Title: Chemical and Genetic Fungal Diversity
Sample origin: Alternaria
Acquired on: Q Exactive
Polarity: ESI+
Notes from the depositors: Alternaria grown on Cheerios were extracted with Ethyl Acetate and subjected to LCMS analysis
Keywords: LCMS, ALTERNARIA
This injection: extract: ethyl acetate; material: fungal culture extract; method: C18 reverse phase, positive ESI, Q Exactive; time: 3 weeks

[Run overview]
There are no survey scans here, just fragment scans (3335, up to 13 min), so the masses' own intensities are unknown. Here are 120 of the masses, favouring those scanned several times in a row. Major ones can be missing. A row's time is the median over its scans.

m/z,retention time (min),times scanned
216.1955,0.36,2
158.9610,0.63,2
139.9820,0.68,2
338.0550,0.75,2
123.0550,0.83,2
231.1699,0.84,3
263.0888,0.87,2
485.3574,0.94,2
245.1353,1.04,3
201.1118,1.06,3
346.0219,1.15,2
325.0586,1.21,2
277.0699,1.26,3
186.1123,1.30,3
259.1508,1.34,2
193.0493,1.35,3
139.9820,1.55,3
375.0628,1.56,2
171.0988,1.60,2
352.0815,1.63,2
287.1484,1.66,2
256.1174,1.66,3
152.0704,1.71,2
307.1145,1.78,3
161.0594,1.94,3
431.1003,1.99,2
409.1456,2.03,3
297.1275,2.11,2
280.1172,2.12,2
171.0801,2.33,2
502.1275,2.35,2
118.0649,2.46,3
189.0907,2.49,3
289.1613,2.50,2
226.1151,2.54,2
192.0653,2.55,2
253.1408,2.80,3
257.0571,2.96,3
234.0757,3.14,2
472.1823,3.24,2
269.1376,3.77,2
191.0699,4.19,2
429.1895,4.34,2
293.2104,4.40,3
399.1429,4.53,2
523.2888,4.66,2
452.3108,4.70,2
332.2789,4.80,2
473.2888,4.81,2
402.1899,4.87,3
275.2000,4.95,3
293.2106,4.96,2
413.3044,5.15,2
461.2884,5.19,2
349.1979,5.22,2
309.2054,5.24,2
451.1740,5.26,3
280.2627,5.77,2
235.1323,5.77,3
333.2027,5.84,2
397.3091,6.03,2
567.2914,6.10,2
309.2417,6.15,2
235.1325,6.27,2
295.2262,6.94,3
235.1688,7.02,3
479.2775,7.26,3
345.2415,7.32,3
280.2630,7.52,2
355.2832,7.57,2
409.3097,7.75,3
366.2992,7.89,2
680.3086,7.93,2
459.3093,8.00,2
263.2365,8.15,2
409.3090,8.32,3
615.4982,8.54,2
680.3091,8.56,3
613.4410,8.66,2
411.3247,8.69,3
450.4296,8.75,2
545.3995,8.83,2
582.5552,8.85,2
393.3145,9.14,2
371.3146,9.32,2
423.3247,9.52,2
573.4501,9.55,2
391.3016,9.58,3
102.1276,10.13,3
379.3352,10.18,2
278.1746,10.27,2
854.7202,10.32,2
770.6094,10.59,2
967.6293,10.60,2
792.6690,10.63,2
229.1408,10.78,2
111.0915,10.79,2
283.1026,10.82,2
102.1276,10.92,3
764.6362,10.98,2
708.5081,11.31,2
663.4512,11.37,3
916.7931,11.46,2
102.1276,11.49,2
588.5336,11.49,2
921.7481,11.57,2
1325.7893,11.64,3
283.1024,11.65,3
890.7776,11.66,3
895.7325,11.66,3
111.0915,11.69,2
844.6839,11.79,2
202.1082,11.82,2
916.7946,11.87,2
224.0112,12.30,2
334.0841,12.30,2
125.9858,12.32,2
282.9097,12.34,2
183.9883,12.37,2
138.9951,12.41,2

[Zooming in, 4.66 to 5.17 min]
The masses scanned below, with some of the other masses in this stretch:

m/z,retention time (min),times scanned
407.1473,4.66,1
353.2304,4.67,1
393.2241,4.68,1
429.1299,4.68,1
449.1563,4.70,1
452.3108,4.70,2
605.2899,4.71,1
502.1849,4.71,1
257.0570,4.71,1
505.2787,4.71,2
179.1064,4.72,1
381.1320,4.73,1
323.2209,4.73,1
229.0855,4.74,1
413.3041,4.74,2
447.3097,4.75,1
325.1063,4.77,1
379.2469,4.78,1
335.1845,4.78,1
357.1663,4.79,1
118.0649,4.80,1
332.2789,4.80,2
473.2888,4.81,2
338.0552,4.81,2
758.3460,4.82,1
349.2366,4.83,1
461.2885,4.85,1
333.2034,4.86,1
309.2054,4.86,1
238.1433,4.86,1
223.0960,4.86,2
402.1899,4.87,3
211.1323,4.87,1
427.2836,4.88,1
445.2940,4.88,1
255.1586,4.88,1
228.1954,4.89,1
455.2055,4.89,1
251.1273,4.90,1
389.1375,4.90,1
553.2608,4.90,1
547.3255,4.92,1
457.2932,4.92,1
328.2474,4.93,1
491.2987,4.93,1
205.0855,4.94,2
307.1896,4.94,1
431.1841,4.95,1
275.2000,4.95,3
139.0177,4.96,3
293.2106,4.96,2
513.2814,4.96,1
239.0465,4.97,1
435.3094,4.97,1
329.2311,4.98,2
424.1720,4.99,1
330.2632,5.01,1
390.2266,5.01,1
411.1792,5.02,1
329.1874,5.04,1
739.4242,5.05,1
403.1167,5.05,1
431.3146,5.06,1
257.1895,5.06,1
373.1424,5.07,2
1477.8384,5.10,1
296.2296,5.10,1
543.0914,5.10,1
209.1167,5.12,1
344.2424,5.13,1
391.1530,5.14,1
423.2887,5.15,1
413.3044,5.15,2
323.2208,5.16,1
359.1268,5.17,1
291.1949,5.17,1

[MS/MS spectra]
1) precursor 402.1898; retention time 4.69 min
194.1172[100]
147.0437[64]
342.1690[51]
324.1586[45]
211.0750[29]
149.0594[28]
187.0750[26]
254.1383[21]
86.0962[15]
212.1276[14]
Likely formula C22H27NO6 ([M+H]+, ion C22H28NO6+). (p = 0.91).
Peak formulas, by exact mass:
86.0962 C5H12N+
147.0437 C9H7O2+
149.0594 C9H9O2+
187.0750 C12H11O2+
194.1172 C11H16NO2+
211.0750 C14H11O2+
212.1276 C11H18NO3+
254.1383 C13H20NO4+
324.1586 C20H22NO3+ (loss of C2H6O3)
342.1690 C20H24NO4+ (loss of C2H4O2)

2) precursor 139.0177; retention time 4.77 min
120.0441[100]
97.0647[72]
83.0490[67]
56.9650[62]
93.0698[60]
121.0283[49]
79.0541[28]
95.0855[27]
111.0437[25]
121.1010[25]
Reads as calcium adduct ion (CaC4H7N2O+). This scan alone may not settle the call. (p = 0.77)

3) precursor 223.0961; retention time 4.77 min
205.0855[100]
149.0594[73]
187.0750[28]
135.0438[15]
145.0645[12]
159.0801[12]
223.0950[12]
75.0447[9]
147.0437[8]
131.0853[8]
Likely formula C12H14O4 ([M+H]+, ion C12H15O4+). (p = 0.97).
Peak formulas, by exact mass:
75.0447 C3H7O2+
131.0853 C10H11+ (loss of C2H4O4)
135.0438 C8H7O2+ (loss of C4H8O2)
145.0645 C10H9O+ (loss of C2H6O3)
147.0437 C9H7O2+ (loss of C3H8O2)
149.0594 C9H9O2+ (loss of C3H6O2)
159.0801 C11H11O+ (loss of CH2O2 + H2O)
187.0750 C12H11O2+ (loss of 2 H2O)
205.0855 C12H13O3+ (loss of H2O)
223.0950 C12H15O4+ precursor

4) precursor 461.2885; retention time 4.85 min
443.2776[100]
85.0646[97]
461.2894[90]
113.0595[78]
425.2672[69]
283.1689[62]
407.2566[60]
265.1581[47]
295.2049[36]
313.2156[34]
Composition C27H41O6+; not identified further. (p = 1.00).
Peak formulas, by exact mass:
85.0646 C5H9O+
113.0595 C6H9O2+
283.1689 C19H23O2+
295.2049 C21H27O+
313.2156 C21H29O2+
407.2566 C27H35O3+ (loss of 3 H2O)
425.2672 C27H37O4+ (loss of 2 H2O)
443.2776 C27H39O5+ (loss of H2O)
461.2894 C27H41O6+ precursor

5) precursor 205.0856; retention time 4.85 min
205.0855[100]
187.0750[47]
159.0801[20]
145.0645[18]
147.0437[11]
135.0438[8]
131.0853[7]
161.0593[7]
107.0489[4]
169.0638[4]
Level 3: related to the [M+H-H2O]+ ion of 8-hydroxy-3-(4-oxopentyl)-3,4-dihydroisochromen-1-one, CC(=O)CCCC1Cc2cccc(O)c2C(=O)O1, with -C2H2 (-26.0157 Da). 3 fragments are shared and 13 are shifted. That gives C12H13O3+. The scaffold is a hypothesis.
Peak formulas, by exact mass:
107.0489 C7H7O+ (loss of C5H6O2)
131.0853 C10H11+ (loss of C2H2O3)
135.0438 C8H7O2+ (loss of C4H6O)
145.0645 C10H9O+ (loss of C2H4O2)
147.0437 C9H7O2+ (loss of C3H6O)
159.0801 C11H11O+ (loss of CH2O2)
161.0593 C10H9O2+ (loss of C2H4O)
169.0638 C12H9O+ (loss of 2 H2O)
187.0750 C12H11O2+ (loss of H2O)
205.0855 C12H13O3+ precursor

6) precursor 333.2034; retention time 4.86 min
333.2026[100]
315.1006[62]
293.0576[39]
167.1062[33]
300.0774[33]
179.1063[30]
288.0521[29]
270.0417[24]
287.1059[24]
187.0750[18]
Composition C18H30NaO4+; not identified further. This scan alone may not settle the call.

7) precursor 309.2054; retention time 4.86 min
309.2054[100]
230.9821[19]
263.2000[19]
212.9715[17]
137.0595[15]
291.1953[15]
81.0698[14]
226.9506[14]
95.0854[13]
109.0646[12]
Best ion formula, uncertain: C18H29O4+. (p = 0.60).
Peak formulas, by exact mass:
81.0698 C6H9+
95.0854 C7H11+
109.0646 C7H9O+
137.0595 C8H9O2+
263.2000 C17H27O2+ (loss of CH2O2)
291.1953 C18H27O3+ (loss of H2O)
309.2054 C18H29O4+ precursor

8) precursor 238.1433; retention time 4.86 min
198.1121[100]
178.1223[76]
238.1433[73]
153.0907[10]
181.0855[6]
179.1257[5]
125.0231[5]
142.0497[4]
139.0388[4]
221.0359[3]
Composition C13H20NO3+; not identified further. (p = 1.00).
Peak formulas, by exact mass:
125.0231 C6H5O3+
142.0497 C6H8NO3+ (loss of C7H12)
153.0907 C9H13O2+ (loss of C4H7NO)
178.1223 C11H16NO+ (loss of C2H4O2)
181.0855 C10H13O3+ (loss of C3H7N)
198.1121 C10H16NO3+ (loss of C3H4)
238.1433 C13H20NO3+ precursor

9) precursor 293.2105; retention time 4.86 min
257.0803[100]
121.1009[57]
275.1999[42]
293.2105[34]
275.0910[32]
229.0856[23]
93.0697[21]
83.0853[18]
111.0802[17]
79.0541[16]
Composition C18H29O3+; not identified further. (p = 0.98).
Peak formulas, by exact mass:
79.0541 C6H7+
83.0853 C6H11+
93.0697 C7H9+
111.0802 C7H11O+
121.1009 C9H13+
275.1999 C18H27O2+ (loss of H2O)
293.2105 C18H29O3+ precursor

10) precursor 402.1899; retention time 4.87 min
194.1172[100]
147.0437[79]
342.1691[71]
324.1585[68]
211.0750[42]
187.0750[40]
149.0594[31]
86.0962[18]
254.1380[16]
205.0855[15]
Likely formula C22H27NO6 ([M+H]+, ion C22H28NO6+). (p = 0.91).
Peak formulas, by exact mass:
86.0962 C5H12N+
147.0437 C9H7O2+
149.0594 C9H9O2+
187.0750 C12H11O2+
194.1172 C11H16NO2+
205.0855 C12H13O3+
211.0750 C14H11O2+
254.1380 C13H20NO4+
324.1585 C20H22NO3+ (loss of C2H6O3)
342.1691 C20H24NO4+ (loss of C2H4O2)

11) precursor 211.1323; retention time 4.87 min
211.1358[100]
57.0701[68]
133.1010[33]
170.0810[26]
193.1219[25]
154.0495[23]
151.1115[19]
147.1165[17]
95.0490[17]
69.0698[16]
Mass differences fit H2O to 193.1219, C2H4O2 to 151.1115, CH2O2 + H2O to 147.1165. Small ions: 151.1115 C10H15O+, 147.1165 C11H15+, 133.1010 C10H13+, 95.0490 C6H7O+, 69.0698 C5H9+, 57.0701 C4H9+. No formula scored well. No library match.

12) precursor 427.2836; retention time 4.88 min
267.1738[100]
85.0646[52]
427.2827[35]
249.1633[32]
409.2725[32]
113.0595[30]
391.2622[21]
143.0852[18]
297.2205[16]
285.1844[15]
Composition C27H39O4+; not identified further. (p = 0.99). Likely class: Steroids and steroid derivatives.
Peak formulas, by exact mass:
85.0646 C5H9O+
113.0595 C6H9O2+
143.0852 C11H11+
249.1633 C19H21+
267.1738 C19H23O+
285.1844 C19H25O2+
297.2205 C21H29O+
391.2622 C27H35O2+ (loss of 2 H2O)
409.2725 C27H37O3+ (loss of H2O)
427.2827 C27H39O4+ precursor

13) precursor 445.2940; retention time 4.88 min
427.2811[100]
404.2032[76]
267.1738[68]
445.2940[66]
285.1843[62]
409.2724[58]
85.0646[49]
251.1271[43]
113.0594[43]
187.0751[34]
Likely formula C27H40O5 ([M+H]+, ion C27H41O5+). (p = 0.76). Likely class: Steroids and steroid derivatives.
Peak formulas, by exact mass:
85.0646 C5H9O+
113.0594 C6H9O2+
187.0751 C12H11O2+
251.1271 C14H19O4+
267.1738 C19H23O+
285.1843 C19H25O2+
409.2724 C27H37O3+ (loss of 2 H2O)
445.2940 C27H41O5+ precursor

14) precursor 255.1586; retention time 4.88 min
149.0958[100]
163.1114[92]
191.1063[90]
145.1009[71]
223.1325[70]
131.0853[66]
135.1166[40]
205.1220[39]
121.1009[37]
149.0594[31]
Composition C14H23O4+; not identified further. (p = 1.00). Likely class: Fatty Acyls.
Peak formulas, by exact mass:
121.1009 C9H13+
131.0853 C10H11+
135.1166 C10H15+
145.1009 C11H13+
149.0958 C10H13O+
163.1114 C11H15O+ (loss of C3H8O3)
191.1063 C12H15O2+
205.1220 C13H17O2+
223.1325 C13H19O3+ (loss of CH4O)

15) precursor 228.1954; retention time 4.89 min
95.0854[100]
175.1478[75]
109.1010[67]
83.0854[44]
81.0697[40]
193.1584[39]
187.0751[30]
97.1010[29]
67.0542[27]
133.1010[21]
Composition C13H26NO2+; not identified further. (p = 1.00). Likely class: Fatty Acyls.
Peak formulas, by exact mass:
67.0542 C5H7+
81.0697 C6H9+
83.0854 C6H11+
95.0854 C7H11+
97.1010 C7H13+
109.1010 C8H13+
133.1010 C10H13+
175.1478 C13H19+ (loss of 2 H2O + NH3)
193.1584 C13H21O+ (loss of H2O + NH3)

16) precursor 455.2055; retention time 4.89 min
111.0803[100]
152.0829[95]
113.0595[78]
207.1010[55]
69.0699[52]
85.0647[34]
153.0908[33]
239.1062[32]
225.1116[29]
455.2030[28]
Best ion formula, uncertain: C26H31O7+. (p = 0.76).
Peak formulas, by exact mass:
69.0699 C5H9+
85.0647 C5H9O+
111.0803 C7H11O+
113.0595 C6H9O2+
152.0829 C9H12O2+•
153.0908 C9H13O2+
207.1010 C12H15O3+
225.1116 C12H17O4+
239.1062 C16H15O2+
455.2030 C26H31O7+ precursor

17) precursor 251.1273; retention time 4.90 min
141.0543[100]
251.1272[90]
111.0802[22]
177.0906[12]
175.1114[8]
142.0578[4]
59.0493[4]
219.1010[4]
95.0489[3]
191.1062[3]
Likely formula C14H18O4 ([M+H]+, ion C14H19O4+). (p = 0.90).
Peak formulas, by exact mass:
59.0493 C3H7O+
111.0802 C7H11O+
141.0543 C7H9O3+
175.1114 C12H15O+ (loss of C2H4O3)
177.0906 C11H13O2+ (loss of C3H6O2)
219.1010 C13H15O3+ (loss of CH4O)
251.1272 C14H19O4+ precursor

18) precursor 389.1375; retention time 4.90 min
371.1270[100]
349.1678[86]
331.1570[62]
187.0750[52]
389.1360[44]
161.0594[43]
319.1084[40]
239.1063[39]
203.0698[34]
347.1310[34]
Likely formula C24H20O5 ([M+H]+, ion C24H21O5+). (p = 0.84).
Peak formulas, by exact mass:
161.0594 C10H9O2+
187.0750 C12H11O2+
203.0698 C12H11O3+
239.1063 C16H15O2+
371.1270 C24H19O4+ (loss of H2O)
389.1360 C24H21O5+ precursor

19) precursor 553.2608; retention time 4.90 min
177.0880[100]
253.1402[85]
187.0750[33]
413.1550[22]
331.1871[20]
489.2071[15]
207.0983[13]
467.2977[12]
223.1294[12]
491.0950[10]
Tentative formulas, best first: C26H42NaO11+ 0.26. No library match.

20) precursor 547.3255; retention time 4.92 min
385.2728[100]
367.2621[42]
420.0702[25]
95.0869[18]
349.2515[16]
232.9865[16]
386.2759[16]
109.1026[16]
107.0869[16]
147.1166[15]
Best ion formula, uncertain: C31H47O8+. This scan alone may not settle the call. (p = 0.70).
Peak formulas, by exact mass:
147.1166 C11H15+
349.2515 C25H33O+
367.2621 C25H35O2+
385.2728 C25H37O3+

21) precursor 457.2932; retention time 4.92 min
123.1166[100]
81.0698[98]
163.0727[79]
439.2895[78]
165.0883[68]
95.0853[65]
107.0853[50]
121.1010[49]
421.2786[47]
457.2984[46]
Best ion formula, uncertain: C28H41O5+. (p = 0.75).
Peak formulas, by exact mass:
81.0698 C6H9+
95.0853 C7H11+
107.0853 C8H11+
121.1010 C9H13+
123.1166 C9H15+
457.2984 C28H41O5+ precursor

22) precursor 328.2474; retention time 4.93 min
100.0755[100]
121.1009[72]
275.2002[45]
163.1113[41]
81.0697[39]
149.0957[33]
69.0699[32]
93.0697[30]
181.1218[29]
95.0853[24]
Best ion formula, uncertain: C18H34NO4+. (p = 0.84).
Peak formulas, by exact mass:
69.0699 C5H9+
81.0697 C6H9+
93.0697 C7H9+
95.0853 C7H11+
100.0755 C5H10NO+
121.1009 C9H13+
149.0957 C10H13O+
163.1113 C11H15O+
181.1218 C11H17O2+
275.2002 C18H27O2+ (loss of 2 H2O + NH3)

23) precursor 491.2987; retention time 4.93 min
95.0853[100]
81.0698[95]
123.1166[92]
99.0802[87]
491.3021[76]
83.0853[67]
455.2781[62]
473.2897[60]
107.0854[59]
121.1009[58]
Composition C28H43O7+; not identified further. This ion alone may not settle the call. (p = 0.98).
Peak formulas, by exact mass:
81.0698 C6H9+
83.0853 C6H11+
95.0853 C7H11+
99.0802 C6H11O+
107.0854 C8H11+
121.1009 C9H13+
123.1166 C9H15+
455.2781 C28H39O5+ (loss of 2 H2O)
473.2897 C28H41O6+ (loss of H2O)
491.3021 C28H43O7+ precursor

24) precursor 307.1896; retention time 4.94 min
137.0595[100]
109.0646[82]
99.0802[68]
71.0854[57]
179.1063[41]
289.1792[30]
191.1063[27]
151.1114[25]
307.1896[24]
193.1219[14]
Composition C18H27O4+; not identified further. (p = 1.00).
Peak formulas, by exact mass:
71.0854 C5H11+
99.0802 C6H11O+
109.0646 C7H9O+
137.0595 C8H9O2+
151.1114 C10H15O+
179.1063 C11H15O2+
191.1063 C12H15O2+
193.1219 C12H17O2+
289.1792 C18H25O3+ (loss of H2O)
307.1896 C18H27O4+ precursor

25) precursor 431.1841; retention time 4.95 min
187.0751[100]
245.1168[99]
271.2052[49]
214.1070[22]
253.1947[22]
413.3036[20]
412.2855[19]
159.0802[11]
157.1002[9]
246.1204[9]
No formula scored well. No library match.

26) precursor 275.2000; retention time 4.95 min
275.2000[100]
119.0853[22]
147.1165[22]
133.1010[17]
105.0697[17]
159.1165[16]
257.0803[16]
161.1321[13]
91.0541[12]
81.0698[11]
Composition C18H27O2+; not identified further. (p = 1.00). Likely class: Fatty Acyls.
Peak formulas, by exact mass:
81.0698 C6H9+
91.0541 C7H7+
105.0697 C8H9+
119.0853 C9H11+
133.1010 C10H13+
147.1165 C11H15+
159.1165 C12H15+
161.1321 C12H17+
275.2000 C18H27O2+ precursor

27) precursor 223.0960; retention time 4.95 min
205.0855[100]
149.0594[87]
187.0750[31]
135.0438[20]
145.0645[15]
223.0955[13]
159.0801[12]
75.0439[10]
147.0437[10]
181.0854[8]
Likely formula C12H14O4 ([M+H]+, ion C12H15O4+). (p = 0.98).
Peak formulas, by exact mass:
75.0439 C3H7O2+
135.0438 C8H7O2+ (loss of C4H8O2)
145.0645 C10H9O+ (loss of C2H6O3)
147.0437 C9H7O2+ (loss of C3H8O2)
149.0594 C9H9O2+ (loss of C3H6O2)
159.0801 C11H11O+ (loss of CH2O2 + H2O)
181.0854 C10H13O3+ (loss of C2H2O)
187.0750 C12H11O2+ (loss of 2 H2O)
205.0855 C12H13O3+ (loss of H2O)
223.0955 C12H15O4+ precursor

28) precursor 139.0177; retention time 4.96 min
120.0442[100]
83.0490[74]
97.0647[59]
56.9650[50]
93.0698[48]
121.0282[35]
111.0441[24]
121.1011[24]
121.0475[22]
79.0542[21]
Reads as calcium adduct ion (CaC4H7N2O+). This scan alone may not settle the call. (p = 0.77)

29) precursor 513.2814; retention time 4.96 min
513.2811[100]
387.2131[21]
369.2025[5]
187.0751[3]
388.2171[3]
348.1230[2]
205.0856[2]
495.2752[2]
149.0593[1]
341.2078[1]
Likely formula C28H42O7 ([M+Na]+, ion C28H42NaO7+). (p = 0.91).
Peak formulas, by exact mass:
149.0593 C9H9O2+
187.0751 C12H11O2+
205.0856 C12H13O3+
341.2078 C20H30NaO3+
369.2025 C21H30NaO4+
387.2131 C21H32NaO5+
513.2811 C28H42NaO7+ precursor

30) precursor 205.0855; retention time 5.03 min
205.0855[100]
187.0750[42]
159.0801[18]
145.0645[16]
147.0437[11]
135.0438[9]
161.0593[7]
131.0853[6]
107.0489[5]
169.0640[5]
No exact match. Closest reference: 8-hydroxy-3-(4-oxopentyl)-3,4-dihydroisochromen-1-one, CC(=O)CCCC1Cc2cccc(O)c2C(=O)O1 ([M+H-H2O]+ 231.1016), shifted by -26.0157 (-C2H2). (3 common, 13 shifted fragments) That gives C12H13O3+. The link is tentative.
Peak formulas, by exact mass:
107.0489 C7H7O+ (loss of C5H6O2)
131.0853 C10H11+ (loss of C2H2O3)
135.0438 C8H7O2+ (loss of C4H6O)
145.0645 C10H9O+ (loss of C2H4O2)
147.0437 C9H7O2+ (loss of C3H6O)
159.0801 C11H11O+ (loss of CH2O2)
161.0593 C10H9O2+ (loss of C2H4O)
169.0640 C12H9O+ (loss of 2 H2O)
187.0750 C12H11O2+ (loss of H2O)
205.0855 C12H13O3+ precursor

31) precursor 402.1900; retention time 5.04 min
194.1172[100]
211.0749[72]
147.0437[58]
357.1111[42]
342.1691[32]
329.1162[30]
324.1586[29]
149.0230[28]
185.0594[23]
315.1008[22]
Likely formula C22H27NO6 ([M+H]+, ion C22H28NO6+). (p = 0.86).
Peak formulas, by exact mass:
147.0437 C9H7O2+
149.0230 C8H5O3+
185.0594 C12H9O2+
194.1172 C11H16NO2+
211.0749 C14H11O2+
324.1586 C20H22NO3+ (loss of C2H6O3)
342.1691 C20H24NO4+ (loss of C2H4O2)

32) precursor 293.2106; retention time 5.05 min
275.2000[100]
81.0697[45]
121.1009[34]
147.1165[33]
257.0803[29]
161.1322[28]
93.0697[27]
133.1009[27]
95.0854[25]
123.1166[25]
Composition C18H29O3+; not identified further. (p = 0.99).
Peak formulas, by exact mass:
81.0697 C6H9+
93.0697 C7H9+
95.0854 C7H11+
121.1009 C9H13+
123.1166 C9H15+
133.1009 C10H13+
147.1165 C11H15+
161.1322 C12H17+
275.2000 C18H27O2+ (loss of H2O)

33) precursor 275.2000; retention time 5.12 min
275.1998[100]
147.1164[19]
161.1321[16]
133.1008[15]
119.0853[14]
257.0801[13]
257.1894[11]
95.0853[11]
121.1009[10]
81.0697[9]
Composition C18H27O2+; not identified further. (p = 1.00). Likely class: Fatty Acyls.
Peak formulas, by exact mass:
81.0697 C6H9+
95.0853 C7H11+
119.0853 C9H11+
121.1009 C9H13+
133.1008 C10H13+
147.1164 C11H15+
161.1321 C12H17+
257.1894 C18H25O+ (loss of H2O)
275.1998 C18H27O2+ precursor

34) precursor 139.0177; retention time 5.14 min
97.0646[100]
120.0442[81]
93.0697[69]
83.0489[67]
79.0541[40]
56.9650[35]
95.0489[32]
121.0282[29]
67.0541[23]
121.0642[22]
Reads as calcium adduct ion (CaC4H7N2O+). This scan alone may not settle the call. (p = 0.77)

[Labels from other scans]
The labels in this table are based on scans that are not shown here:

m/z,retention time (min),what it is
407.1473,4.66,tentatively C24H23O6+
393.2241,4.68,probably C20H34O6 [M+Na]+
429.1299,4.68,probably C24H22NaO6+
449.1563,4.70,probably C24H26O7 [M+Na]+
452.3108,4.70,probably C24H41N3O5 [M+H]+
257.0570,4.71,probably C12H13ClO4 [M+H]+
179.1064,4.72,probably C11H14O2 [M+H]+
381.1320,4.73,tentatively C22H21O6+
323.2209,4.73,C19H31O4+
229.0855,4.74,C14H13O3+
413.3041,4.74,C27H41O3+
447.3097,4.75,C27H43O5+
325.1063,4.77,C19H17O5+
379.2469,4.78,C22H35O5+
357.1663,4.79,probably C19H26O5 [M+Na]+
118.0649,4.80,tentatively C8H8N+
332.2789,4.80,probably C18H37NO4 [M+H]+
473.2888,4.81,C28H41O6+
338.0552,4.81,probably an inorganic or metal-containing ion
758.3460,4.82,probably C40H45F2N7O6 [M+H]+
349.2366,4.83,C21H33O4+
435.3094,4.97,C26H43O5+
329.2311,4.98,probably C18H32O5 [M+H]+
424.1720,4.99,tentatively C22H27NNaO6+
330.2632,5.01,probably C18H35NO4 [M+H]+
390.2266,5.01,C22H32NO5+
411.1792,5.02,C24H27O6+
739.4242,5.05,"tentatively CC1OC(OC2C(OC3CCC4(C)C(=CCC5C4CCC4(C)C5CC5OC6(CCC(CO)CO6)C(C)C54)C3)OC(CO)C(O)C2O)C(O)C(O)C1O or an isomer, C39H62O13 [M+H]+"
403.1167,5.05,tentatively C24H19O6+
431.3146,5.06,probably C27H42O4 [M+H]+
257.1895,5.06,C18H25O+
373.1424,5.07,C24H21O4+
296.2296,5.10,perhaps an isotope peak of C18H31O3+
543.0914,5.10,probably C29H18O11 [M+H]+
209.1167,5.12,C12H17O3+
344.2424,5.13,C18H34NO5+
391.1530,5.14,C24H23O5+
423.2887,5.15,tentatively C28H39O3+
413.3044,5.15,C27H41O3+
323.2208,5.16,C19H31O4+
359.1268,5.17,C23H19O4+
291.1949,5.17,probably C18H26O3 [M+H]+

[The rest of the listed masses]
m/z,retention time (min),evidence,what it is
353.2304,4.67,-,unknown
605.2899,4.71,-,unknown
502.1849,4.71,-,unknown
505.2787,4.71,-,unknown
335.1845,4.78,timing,probably [M+H]+ of the molecule that gives 357.1663 (C19H26O5)
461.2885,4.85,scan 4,C27H41O6+
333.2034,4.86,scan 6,probably C18H30NaO4+
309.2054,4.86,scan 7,tentatively C18H29O4+
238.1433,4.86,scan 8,C13H20NO3+
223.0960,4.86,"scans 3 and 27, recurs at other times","probably C12H14O4 [M+H]+ (perhaps background, or a peak's tail)"
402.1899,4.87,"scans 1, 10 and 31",probably C22H27NO6 [M+H]+
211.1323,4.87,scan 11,unknown
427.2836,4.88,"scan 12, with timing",probably [M+H-H2O]+ of the molecule that gives 445.2940 (C27H40O5)
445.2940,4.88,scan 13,probably C27H40O5 [M+H]+
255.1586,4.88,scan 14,C14H23O4+
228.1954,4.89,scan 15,C13H26NO2+
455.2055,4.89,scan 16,tentatively C26H31O7+
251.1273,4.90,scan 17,probably C14H18O4 [M+H]+
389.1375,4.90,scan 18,probably C24H20O5 [M+H]+
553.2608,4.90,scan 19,unknown
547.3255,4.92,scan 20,tentatively C31H47O8+
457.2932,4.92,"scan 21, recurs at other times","tentatively C28H41O5+ (perhaps background, or a peak's tail)"
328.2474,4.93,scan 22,tentatively C18H34NO4+
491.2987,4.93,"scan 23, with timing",probably [M+H]+ of the molecule that gives 513.2814 (C28H42O7)
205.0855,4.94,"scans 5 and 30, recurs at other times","C12H13O3+ (perhaps background, or a peak's tail)"
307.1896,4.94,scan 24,C18H27O4+
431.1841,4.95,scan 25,unknown
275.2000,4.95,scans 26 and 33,C18H27O2+
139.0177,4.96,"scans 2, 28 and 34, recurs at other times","probably a calcium adduct ion (perhaps background, or a peak's tail)"
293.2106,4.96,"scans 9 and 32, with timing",probably [M+H-2H2O]+ of the molecule that gives 329.2311 (C18H32O5)
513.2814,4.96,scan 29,probably C28H42O7 [M+Na]+
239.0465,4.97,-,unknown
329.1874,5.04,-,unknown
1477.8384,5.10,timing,probably [2M+H]+ of the molecule that gives 739.4242 (C39H62O13)

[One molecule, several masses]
- At 4.79 min, 2 masses probably come from one molecule, C19H26O5: 357.1663 [M+Na]+ and 335.1845 [M+H]+.
- At 4.88 min, 2 masses probably come from one molecule, C27H40O5: 445.2940 [M+H]+ and 427.2836 [M+H-H2O]+.
- At 4.96 min, 2 masses probably come from one molecule, C28H42O7: 513.2814 [M+Na]+ and 491.2987 [M+H]+.
- At 4.98 min, 2 masses probably come from one molecule, C18H32O5: 329.2311 [M+H]+ and 293.2106 [M+H-2H2O]+.
- At 5.05 min, 2 masses probably come from one molecule, tentatively CC1OC(OC2C(OC3CCC4(C)C(=CCC5C4CCC4(C)C5CC5OC6(CCC(CO)CO6)C(C)C54)C3)OC(CO)C(O)C2O)C(O)C(O)C1O or an isomer (C39H62O13): 739.4242 [M+H]+ and 1477.8384 [2M+H]+.